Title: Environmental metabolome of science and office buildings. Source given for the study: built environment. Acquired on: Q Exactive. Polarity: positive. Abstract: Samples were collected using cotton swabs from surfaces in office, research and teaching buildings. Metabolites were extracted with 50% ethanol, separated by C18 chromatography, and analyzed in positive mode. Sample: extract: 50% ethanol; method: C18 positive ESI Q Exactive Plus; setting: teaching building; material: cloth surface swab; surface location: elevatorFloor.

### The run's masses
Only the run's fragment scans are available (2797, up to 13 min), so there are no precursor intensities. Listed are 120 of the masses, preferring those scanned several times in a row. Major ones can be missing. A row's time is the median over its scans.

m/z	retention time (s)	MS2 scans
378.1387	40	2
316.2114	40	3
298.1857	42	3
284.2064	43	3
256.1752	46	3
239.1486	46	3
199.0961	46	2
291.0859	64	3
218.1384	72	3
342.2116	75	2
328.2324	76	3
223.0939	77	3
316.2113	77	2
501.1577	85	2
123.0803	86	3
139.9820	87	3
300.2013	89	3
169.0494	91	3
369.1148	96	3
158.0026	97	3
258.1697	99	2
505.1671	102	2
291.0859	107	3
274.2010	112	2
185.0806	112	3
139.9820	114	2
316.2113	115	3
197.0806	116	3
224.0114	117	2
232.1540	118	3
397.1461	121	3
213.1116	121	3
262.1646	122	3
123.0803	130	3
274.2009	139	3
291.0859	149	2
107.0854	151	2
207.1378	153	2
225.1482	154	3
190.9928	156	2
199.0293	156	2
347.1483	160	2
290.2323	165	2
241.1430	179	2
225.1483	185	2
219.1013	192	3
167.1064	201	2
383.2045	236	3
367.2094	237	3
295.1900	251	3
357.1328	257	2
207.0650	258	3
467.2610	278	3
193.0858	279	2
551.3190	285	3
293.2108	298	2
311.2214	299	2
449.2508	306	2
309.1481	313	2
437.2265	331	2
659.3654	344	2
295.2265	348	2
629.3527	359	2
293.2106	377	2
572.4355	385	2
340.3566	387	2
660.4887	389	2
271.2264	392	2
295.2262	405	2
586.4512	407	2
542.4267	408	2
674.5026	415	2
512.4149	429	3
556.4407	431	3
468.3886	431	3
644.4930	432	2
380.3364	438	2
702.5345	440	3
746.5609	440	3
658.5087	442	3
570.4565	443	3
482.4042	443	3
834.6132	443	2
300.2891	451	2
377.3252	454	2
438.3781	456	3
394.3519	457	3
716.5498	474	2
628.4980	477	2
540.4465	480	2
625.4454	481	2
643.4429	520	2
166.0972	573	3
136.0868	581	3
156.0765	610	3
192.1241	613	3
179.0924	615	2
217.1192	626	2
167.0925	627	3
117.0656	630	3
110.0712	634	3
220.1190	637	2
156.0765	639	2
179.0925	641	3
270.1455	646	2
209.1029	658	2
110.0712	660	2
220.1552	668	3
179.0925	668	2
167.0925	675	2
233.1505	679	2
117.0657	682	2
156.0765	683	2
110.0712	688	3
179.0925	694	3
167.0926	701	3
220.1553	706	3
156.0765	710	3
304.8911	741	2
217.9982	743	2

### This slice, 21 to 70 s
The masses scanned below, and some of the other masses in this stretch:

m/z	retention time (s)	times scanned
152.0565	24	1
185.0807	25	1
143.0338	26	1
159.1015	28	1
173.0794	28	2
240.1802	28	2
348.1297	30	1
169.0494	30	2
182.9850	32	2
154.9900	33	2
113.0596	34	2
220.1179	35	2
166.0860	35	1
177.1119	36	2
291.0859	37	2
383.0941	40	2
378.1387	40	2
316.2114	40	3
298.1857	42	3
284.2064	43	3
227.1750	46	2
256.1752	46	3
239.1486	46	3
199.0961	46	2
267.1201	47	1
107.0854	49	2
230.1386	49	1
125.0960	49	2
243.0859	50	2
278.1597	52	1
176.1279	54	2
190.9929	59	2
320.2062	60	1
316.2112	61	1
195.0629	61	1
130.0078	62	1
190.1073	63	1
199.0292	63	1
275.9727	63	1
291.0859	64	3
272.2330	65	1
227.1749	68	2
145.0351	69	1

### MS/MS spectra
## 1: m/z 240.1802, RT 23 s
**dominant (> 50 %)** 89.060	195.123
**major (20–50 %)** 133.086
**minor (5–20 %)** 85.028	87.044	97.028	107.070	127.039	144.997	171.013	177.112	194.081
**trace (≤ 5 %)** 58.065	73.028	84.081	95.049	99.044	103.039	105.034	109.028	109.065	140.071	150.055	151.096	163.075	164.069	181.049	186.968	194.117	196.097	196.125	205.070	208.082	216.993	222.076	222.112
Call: Ion C10H26NO5+, likely [M+NH4]+ of C10H22O5; structure open. Class: Organooxygen compounds.
Assigned peaks: 195.123 = C8H19O5+ | 177.112 = C8H17O4+ | 151.096 = C6H15O4+ | 107.070 = C4H11O3+ | 99.044 = C5H7O2+ | 97.028 = C5H5O2+ | 89.060 = C4H9O2+ | 87.044 = C4H7O2+ | 85.028 = C4H5O2+ | 73.028 = C3H5O2+
Possible structures for C10H22O5 [M+NH4]+ (probability): 3,6,9,12-Tetraoxatetradecan-1-ol, CCOCCOCCOCCOCCO: 43% | none of these: 57%

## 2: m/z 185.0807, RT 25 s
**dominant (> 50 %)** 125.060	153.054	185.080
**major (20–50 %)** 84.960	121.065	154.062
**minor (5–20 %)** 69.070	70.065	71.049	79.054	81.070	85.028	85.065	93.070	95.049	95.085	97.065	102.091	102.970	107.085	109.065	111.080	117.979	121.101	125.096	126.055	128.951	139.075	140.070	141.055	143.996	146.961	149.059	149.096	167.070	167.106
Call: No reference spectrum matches. No confident formula. Neutral losses: CH4O to 153.054, CH2O2 to 139.075, C2H4O2 to 125.060, CH2O2 + H2O to 121.065. Low-mass fragments fit 153.054 C8H9O3+, 141.055 C7H9O3+, 140.070 C7H10NO2+, 139.075 C8H11O2+, 126.055 C6H8NO2+, 125.096 C8H13O+, 125.060 C7H9O2+, 121.065 C8H9O+, 111.080 C7H11O+, 109.065 C7H9O+, 107.085 C8H11+, 97.065 C6H9O+, 95.085 C7H11+, 95.049 C6H7O+, 93.070 C7H9+, 85.065 C5H9O+, 85.028 C4H5O2+, 81.070 C6H9+, 79.054 C6H7+, 71.049 C4H7O+, 69.070 C5H9+.

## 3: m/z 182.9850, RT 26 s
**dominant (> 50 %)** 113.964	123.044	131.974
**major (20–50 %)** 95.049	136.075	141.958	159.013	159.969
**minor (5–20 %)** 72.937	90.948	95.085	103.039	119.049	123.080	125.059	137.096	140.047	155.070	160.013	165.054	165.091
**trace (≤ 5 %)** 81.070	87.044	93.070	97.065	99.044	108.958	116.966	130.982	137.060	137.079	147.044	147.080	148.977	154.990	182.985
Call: Reads as iron adduct ion (FeC5H7N2O2+).

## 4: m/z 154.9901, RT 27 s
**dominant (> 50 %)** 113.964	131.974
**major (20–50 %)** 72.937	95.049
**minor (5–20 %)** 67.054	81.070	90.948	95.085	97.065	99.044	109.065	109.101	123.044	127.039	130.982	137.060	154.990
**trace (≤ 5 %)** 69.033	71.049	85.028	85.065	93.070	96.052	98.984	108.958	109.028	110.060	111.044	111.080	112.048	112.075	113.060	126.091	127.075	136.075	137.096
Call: Reads as iron adduct ion (FeC4H7N2O+).

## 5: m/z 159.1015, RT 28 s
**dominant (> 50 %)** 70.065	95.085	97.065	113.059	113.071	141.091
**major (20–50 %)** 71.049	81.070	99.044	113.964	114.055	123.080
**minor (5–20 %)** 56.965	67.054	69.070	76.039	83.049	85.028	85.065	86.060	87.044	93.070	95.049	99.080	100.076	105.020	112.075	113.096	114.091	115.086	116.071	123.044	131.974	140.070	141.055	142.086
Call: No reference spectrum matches. No confident formula. Neutral losses: H2O to 141.091, 2 H2O to 123.080, C2H6O to 113.059, CH2O2 + H2O to 95.085. Low-mass fragments fit 141.091 C8H13O2+, 116.071 C5H10NO2+, 115.086 C5H11N2O+, 114.091 C6H12NO+, 114.055 C5H8NO2+, 113.096 C7H13O+, 113.071 C5H9N2O+, 113.059 C6H9O2+, 112.075 C6H10NO+, 100.076 C5H10NO+, 99.080 C6H11O+, 99.044 C5H7O2+, 97.065 C6H9O+, 95.085 C7H11+, 93.070 C7H9+, 87.044 C4H7O2+, 86.060 C4H8NO+, 85.065 C5H9O+, 85.028 C4H5O2+, 83.049 C5H7O+, 81.070 C6H9+, 71.049 C4H7O+, 69.070 C5H9+, 67.054 C5H7+.

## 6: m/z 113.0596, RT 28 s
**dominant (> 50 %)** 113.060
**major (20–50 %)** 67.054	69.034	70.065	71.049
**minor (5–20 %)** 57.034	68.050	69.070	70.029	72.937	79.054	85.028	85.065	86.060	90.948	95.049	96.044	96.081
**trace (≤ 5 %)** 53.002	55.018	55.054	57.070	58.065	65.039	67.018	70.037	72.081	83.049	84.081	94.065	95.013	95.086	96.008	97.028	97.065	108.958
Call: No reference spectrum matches. No confident formula. Neutral losses: H2O to 95.049, CO to 85.065, C2H2O to 71.049, CH2O2 to 67.054. Low-mass fragments fit 97.065 C6H9O+, 95.049 C6H7O+, 85.065 C5H9O+, 85.028 C4H5O2+, 83.049 C5H7O+, 79.054 C6H7+, 71.049 C4H7O+, 70.029 C3H4NO+, 69.070 C5H9+, 69.034 C4H5O+, 68.050 C4H6N+, 67.054 C5H7+, 57.034 C3H5O+.

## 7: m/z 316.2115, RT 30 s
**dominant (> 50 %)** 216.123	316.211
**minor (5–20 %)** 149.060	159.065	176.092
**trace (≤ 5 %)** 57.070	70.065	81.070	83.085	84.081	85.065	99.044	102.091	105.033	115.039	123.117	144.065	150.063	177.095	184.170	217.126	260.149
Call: [M+H]+ of C16H29NO5; best candidate, uncertain: COC(=O)CCC(=O)OCCN1C(C)(C)CC(O)CC1(C)C.
Assigned peaks: 316.211 = precursor | 216.123 = C10H18NO4+ | 176.092 = C7H14NO4+ | 159.065 = C7H11O4+ | 149.060 = C9H9O2+ | 123.117 = C9H15+ | 115.039 = C5H7O3+ | 102.091 = C5H12NO+ | 85.065 = C5H9O+ | 84.081 = C5H10N+
Possible structures for C16H29NO5 [M+H]+ (probability): COC(=O)CCC(=O)OCCN1C(C)(C)CC(O)CC1(C)C: 65% | C=C(CC(=O)OC)OOCCN1C(C)(C)CC(O)CC1(C)C: 6% | COC(=O)CCC(=O)OCCN1C(C)(C)CCC(O)C1(C)C: 3% | none of these: 26%

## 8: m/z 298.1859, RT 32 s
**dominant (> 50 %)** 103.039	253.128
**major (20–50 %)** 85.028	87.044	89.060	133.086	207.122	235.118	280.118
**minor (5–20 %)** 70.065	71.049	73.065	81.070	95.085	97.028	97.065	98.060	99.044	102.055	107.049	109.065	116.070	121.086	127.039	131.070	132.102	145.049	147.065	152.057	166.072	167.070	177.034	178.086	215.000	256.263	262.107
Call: Ion C12H28NO7+, likely [M+NH4]+ of C12H24O7; structure open. This scan alone may not settle the call.
Assigned peaks: 253.128 = C10H21O7+ | 235.118 = C10H19O6+ | 207.122 = C9H19O5+ | 167.070 = C9H11O3+ | 147.065 = C6H11O4+ | 145.049 = C6H9O4+ | 133.086 = C6H13O3+ | 131.070 = C6H11O3+ | 127.039 = C6H7O3+ | 121.086 = C5H13O3+ | 109.065 = C7H9O+ | 107.049 = C7H7O+ | 103.039 = C4H7O3+ | 99.044 = C5H7O2+ | 97.065 = C6H9O+ | 97.028 = C5H5O2+ | 95.085 = C7H11+ | 89.060 = C4H9O2+ | 87.044 = C4H7O2+ | 85.028 = C4H5O2+ | 81.070 = C6H9+ | 73.065 = C4H9O+ | 71.049 = C4H7O+
Possible structures for C12H24O7 [M+NH4]+ (probability): CCOC(=O)COCCOCCOCCOCCO: 39% | none of these: 61%

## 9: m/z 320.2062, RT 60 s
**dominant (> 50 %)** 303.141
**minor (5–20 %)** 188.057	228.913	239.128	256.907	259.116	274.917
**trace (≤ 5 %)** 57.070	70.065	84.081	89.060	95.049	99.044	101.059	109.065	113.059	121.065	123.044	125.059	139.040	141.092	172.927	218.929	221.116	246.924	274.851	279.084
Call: Tentative composition C15H30NO6+. This scan alone may not settle the call. Much of the strong signal is not assigned to this ion.

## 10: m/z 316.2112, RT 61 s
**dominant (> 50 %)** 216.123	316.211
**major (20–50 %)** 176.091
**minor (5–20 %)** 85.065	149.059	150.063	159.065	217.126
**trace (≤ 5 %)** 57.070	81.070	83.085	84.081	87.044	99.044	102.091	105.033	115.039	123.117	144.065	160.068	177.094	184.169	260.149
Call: [M+H]+ of C16H29NO5; best candidate, uncertain: COC(=O)CCC(=O)OCCN1C(C)(C)CC(O)CC1(C)C.
Assigned peaks: 316.211 = precursor | 216.123 = C10H18NO4+ | 176.091 = C7H14NO4+ | 159.065 = C7H11O4+ | 149.059 = C9H9O2+ | 123.117 = C9H15+ | 115.039 = C5H7O3+ | 102.091 = C5H12NO+ | 85.065 = C5H9O+ | 84.081 = C5H10N+
Possible structures for C16H29NO5 [M+H]+ (probability): COC(=O)CCC(=O)OCCN1C(C)(C)CC(O)CC1(C)C: 65% | C=C(CC(=O)OC)OOCCN1C(C)(C)CC(O)CC1(C)C: 6% | COC(=O)CCC(=O)OCCN1C(C)(C)CCC(O)C1(C)C: 3% | none of these: 26%

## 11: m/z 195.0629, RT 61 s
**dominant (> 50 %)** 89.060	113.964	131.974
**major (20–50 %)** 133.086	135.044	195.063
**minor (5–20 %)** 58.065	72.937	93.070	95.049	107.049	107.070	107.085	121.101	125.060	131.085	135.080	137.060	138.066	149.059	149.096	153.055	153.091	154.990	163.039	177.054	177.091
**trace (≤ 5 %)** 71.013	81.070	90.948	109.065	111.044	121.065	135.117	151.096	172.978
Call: Tentative composition C8H12NaO4+. This scan alone may not settle the call.

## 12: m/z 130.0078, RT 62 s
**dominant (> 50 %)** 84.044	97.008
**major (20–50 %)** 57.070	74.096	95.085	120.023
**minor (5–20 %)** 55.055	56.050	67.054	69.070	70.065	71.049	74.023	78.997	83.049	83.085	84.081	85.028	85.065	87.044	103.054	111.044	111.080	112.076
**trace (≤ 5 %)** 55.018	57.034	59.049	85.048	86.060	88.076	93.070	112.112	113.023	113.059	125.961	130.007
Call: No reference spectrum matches. No confident formula. Low-mass fragments fit 85.028 C4H5O2+.

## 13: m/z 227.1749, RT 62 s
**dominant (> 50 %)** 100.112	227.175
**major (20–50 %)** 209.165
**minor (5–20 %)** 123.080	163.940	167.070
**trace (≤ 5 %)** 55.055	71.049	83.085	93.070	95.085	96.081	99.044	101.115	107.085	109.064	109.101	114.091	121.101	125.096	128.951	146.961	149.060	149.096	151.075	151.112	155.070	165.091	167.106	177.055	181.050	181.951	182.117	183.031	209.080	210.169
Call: Ion C12H23N2O2+, likely [M+H]+ of C12H22N2O2; structure open.
Assigned peaks: 227.175 = precursor | 209.165 = C12H21N2O+ | 123.080 = C8H11O+ | 109.101 = C8H13+ | 100.112 = C6H14N+ | 83.085 = C6H11+
Possible structures for C12H22N2O2 [M+H]+ (probability): 1,8-diazacyclotetradecane-2,7-dione, O=C1CCCCC(=O)NCCCCCCN1: 39% | none of these: 61%

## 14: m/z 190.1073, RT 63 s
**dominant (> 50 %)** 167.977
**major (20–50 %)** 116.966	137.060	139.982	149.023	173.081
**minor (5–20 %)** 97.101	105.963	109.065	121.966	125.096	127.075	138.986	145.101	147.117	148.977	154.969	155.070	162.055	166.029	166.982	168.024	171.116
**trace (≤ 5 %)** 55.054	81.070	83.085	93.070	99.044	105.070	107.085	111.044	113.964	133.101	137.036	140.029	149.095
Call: Ion C8H16NO4+, likely [M+NH4]+ of C8H12O4; structure open. Much of the strong signal is not assigned to this ion.

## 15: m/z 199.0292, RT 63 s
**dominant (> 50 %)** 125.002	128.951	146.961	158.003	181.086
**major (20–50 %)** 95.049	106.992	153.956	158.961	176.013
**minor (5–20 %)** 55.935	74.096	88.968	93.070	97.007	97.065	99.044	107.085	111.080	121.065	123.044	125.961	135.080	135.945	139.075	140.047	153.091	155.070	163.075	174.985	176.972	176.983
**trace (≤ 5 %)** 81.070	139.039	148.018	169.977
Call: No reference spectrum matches. No confident formula. Low-mass fragments fit 123.044 C7H7O2+, 121.065 C8H9O+.

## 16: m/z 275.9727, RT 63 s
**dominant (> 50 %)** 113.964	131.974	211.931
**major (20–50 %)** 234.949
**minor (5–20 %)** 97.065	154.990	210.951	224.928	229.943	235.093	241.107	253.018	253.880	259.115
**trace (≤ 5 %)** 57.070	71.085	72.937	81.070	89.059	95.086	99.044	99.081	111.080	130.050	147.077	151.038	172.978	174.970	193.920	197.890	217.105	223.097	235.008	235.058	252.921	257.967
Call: Reads as inorganic or metal-containing ion.

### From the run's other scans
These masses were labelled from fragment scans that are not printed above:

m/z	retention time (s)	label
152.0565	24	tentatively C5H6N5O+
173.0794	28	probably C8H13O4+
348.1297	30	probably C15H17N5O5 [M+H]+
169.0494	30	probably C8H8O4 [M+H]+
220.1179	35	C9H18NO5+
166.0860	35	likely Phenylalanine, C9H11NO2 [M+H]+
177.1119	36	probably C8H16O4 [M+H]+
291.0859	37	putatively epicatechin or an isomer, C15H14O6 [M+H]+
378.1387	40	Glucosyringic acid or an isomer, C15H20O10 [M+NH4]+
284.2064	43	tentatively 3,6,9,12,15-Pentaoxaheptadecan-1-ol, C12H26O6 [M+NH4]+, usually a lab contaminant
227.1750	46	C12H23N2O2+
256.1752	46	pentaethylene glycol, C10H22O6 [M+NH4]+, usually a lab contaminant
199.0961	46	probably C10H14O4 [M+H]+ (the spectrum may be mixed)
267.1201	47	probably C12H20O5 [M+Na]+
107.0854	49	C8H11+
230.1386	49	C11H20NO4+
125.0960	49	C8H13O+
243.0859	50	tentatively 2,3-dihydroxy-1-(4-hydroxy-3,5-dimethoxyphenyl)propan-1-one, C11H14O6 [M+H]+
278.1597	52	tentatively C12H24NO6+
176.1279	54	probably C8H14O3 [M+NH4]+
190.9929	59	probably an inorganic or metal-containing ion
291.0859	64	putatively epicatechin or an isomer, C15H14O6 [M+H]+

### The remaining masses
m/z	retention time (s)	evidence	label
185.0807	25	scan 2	unknown
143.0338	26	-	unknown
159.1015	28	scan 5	unknown
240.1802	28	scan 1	probably C10H22O5 [M+NH4]+
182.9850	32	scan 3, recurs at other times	probably an iron adduct ion (perhaps background, or a peak's tail)
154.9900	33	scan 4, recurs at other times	probably an iron adduct ion (perhaps background, or a peak's tail)
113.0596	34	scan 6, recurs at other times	unknown (perhaps background, or a peak's tail)
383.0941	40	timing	probably [M+Na]+ of the molecule that gives 378.1387 (Glucosyringic acid or an isomer)
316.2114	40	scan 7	tentatively COC(=O)CCC(=O)OCCN1C(C)(C)CC(O)CC1(C)C, C16H29NO5 [M+H]+, usually a lab contaminant
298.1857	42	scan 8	probably C12H24O7 [M+NH4]+
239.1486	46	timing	probably [M+H]+ of the molecule that gives 256.1752 (pentaethylene glycol), usually a lab contaminant
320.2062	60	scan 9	tentatively C15H30NO6+ (the spectrum may be mixed)
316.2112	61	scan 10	tentatively COC(=O)CCC(=O)OCCN1C(C)(C)CC(O)CC1(C)C, C16H29NO5 [M+H]+, usually a lab contaminant
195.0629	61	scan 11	tentatively C8H12NaO4+
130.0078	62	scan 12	unknown
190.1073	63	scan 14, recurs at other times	probably C8H12O4 [M+NH4]+ (the spectrum may be mixed) (perhaps background, or a peak's tail)
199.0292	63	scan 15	unknown
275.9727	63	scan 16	probably an inorganic or metal-containing ion
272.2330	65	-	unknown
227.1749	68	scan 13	probably C12H22N2O2 [M+H]+
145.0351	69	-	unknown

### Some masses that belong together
- At 40 s, 2 masses probably come from one molecule, Glucosyringic acid or an isomer (C15H20O10): 378.1387 [M+NH4]+ and 383.0941 [M+Na]+.
- At 46 s, 2 masses probably come from one molecule, pentaethylene glycol (C10H22O6), usually a lab contaminant: 256.1752 [M+NH4]+ and 239.1486 [M+H]+.